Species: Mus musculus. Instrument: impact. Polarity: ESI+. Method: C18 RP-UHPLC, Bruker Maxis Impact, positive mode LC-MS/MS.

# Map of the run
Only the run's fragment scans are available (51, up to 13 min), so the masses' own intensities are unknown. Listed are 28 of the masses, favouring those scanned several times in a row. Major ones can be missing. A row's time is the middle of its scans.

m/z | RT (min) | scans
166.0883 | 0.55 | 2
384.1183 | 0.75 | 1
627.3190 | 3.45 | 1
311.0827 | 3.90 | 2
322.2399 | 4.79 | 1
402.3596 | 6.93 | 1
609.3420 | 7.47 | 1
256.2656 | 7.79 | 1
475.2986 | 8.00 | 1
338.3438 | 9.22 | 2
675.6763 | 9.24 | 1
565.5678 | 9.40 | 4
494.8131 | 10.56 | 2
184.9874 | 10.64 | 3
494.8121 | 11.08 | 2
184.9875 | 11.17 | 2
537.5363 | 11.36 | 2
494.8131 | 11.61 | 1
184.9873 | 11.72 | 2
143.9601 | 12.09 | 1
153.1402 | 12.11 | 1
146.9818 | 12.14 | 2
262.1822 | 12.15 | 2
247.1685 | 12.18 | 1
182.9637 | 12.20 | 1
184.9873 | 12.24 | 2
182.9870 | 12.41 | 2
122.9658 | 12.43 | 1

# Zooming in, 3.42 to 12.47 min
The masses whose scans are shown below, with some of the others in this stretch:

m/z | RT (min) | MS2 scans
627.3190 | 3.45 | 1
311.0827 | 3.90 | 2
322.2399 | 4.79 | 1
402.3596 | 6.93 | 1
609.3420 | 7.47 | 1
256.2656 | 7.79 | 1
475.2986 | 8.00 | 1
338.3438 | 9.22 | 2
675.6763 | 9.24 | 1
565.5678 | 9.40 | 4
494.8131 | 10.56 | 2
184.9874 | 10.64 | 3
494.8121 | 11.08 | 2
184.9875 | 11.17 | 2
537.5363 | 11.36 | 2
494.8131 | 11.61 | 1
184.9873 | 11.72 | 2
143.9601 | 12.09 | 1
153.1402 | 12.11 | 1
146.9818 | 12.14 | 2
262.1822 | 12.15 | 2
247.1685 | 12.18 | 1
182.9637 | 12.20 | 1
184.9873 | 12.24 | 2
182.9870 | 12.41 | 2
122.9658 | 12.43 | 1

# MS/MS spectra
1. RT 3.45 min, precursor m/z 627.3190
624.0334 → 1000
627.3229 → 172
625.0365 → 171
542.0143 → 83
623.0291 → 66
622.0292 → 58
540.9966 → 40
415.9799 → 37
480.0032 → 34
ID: Ion formula probably C31H43N6O8+. This scan alone may not settle the call. Some main peaks are unassigned, so the spectrum may be mixed.

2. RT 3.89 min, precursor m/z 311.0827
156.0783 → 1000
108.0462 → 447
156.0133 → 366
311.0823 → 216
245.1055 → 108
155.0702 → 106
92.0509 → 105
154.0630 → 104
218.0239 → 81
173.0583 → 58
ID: [M+H]+ of C12H14N4O4S, probably Sulfadimethoxine, COc1cc(NS(=O)(=O)c2ccc(N)cc2)nc(OC)n1. Class: Benzene and substituted derivatives.
Chance of each structure for C12H14N4O4S [M+H]+: Sulfadimethoxine, COc1cc(NS(=O)(=O)c2ccc(N)cc2)nc(OC)n1 (0.79); sulphamoprine, COc1cc(OC)nc(NS(=O)(=O)c2ccc(N)cc2)n1 (0.09); Sulfadoxine, COc1ncnc(NS(=O)(=O)c2ccc(N)cc2)c1OC (0.05); none of these (0.07)
Peaks: 311.0823 = C12H15N4O4S+ precursor; 218.0239 = C6H8N3O4S+ loss of C6H7N; 155.0702 = C8H11O3+

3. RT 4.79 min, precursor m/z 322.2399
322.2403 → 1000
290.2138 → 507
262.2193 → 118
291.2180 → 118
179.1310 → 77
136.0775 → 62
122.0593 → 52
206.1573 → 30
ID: Precursor loses CH4O to 290.2138, C2H4O2 to 262.2193. No confident formula. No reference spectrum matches.

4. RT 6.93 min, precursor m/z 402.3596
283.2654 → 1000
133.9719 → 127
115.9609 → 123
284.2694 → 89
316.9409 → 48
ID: Composition C23H48NO4+; not identified further. This scan alone may not settle the call.

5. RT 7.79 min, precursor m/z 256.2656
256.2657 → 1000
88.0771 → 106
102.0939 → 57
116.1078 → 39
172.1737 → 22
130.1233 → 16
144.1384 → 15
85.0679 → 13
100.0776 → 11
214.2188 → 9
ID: No confident formula. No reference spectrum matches.

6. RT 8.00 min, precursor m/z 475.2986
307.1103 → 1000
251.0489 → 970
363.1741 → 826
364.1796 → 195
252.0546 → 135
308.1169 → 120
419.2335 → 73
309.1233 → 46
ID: C28H44O4P+; most likely C28H43O4P as [M+H]+. No structure assigned.

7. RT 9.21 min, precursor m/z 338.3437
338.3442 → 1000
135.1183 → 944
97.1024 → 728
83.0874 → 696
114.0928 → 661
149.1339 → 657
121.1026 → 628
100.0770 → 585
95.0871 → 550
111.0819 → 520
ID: No confident formula. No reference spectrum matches.

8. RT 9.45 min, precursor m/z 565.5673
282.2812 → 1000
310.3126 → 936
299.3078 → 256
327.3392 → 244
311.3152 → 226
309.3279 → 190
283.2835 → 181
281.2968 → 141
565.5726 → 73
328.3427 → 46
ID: Ion formula probably C36H73N2O2+. The call may need more than this one scan.

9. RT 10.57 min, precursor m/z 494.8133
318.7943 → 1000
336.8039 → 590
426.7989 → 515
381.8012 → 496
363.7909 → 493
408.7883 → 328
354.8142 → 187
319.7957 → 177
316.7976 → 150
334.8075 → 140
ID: Reads as inorganic or metal-containing ion.

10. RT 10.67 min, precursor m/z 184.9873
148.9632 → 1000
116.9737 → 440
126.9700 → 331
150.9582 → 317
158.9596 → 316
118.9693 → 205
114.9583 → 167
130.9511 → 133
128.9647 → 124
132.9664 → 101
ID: Reads as inorganic or metal-containing ion.

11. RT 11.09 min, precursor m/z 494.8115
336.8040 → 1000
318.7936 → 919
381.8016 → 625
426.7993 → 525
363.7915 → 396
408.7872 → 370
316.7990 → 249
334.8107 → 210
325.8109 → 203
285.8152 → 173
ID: Reads as inorganic or metal-containing ion.

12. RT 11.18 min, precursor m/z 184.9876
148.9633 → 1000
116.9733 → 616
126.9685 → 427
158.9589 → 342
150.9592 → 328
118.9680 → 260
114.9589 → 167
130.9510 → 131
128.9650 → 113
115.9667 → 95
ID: Reads as inorganic or metal-containing ion.

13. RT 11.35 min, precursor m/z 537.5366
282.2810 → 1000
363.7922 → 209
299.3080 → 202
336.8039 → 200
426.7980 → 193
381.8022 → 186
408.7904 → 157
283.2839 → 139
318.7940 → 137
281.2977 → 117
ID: Composition C34H69N2O2+; not identified further. This scan alone may not settle the call.

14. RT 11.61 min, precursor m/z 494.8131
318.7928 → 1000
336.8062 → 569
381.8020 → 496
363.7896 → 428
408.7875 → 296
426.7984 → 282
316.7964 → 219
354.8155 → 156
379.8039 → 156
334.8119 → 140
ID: Reads as inorganic or metal-containing ion.

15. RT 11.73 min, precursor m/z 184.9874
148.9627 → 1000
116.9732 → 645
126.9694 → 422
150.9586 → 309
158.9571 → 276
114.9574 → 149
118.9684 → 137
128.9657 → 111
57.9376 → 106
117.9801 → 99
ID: Reads as inorganic or metal-containing ion.

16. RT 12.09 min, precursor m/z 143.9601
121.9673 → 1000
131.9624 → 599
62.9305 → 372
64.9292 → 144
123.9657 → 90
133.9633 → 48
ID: Reads as inorganic or metal-containing ion.

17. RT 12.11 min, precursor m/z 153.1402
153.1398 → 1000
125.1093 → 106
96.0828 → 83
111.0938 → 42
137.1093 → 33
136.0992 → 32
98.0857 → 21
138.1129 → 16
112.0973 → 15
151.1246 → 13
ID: Precursor loses C2H4 to 125.1093, C3H6 to 111.0938. No confident formula. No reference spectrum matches.

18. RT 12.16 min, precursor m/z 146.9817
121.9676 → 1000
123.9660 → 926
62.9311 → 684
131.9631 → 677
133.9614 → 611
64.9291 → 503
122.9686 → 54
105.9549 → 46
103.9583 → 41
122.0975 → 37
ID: Reads as inorganic or metal-containing ion.

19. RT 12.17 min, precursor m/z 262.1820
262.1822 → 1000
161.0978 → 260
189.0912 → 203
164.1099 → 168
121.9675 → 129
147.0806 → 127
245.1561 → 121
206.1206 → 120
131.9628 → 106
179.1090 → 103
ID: Precursor loses NH3 to 245.1561. No confident formula. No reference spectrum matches.

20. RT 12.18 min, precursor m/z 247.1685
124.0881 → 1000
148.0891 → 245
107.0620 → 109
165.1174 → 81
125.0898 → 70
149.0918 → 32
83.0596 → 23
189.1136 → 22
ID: Ion formula probably C12H19N6+. The call may need more than this one scan.

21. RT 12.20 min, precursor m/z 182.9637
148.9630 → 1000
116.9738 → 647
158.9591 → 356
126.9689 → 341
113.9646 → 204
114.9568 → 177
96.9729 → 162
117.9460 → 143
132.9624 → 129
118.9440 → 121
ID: Reads as inorganic or metal-containing ion.

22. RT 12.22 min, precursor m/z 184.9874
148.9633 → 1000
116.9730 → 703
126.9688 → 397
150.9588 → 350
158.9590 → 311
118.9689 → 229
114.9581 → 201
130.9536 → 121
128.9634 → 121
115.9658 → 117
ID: Reads as inorganic or metal-containing ion.

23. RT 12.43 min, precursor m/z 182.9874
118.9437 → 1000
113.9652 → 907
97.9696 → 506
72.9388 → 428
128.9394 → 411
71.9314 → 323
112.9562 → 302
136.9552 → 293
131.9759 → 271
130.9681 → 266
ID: Reads as inorganic or metal-containing ion.

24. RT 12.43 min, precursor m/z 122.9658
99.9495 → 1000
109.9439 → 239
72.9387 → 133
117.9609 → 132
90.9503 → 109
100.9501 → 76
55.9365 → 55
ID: Reads as inorganic or metal-containing ion. This scan alone may not settle the call.

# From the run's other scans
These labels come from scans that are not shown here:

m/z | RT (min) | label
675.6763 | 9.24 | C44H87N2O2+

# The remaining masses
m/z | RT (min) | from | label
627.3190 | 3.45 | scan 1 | tentatively C31H43N6O8+ (the spectrum may be mixed)
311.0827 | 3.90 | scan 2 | likely Sulfadimethoxine, C12H14N4O4S [M+H]+, often an added standard
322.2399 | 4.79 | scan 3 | unknown
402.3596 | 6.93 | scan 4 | probably C23H48NO4+
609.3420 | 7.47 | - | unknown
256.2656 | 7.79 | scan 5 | unknown
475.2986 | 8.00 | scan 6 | probably C28H43O4P [M+H]+
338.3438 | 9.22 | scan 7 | unknown
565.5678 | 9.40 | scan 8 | tentatively C36H73N2O2+
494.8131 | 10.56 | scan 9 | probably an inorganic or metal-containing ion
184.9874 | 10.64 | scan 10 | probably an inorganic or metal-containing ion
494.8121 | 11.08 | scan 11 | probably an inorganic or metal-containing ion
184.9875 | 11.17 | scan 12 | probably an inorganic or metal-containing ion
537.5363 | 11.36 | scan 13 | probably C34H69N2O2+
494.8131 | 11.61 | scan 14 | probably an inorganic or metal-containing ion
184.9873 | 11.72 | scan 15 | probably an inorganic or metal-containing ion
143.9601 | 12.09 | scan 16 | probably an inorganic or metal-containing ion
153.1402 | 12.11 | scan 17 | unknown
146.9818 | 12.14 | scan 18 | probably an inorganic or metal-containing ion
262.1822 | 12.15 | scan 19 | unknown
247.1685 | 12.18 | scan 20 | tentatively C12H19N6+
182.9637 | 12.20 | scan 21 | probably an inorganic or metal-containing ion
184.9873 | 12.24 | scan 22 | probably an inorganic or metal-containing ion
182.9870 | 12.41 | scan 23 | probably an inorganic or metal-containing ion
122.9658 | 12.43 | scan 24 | probably an inorganic or metal-containing ion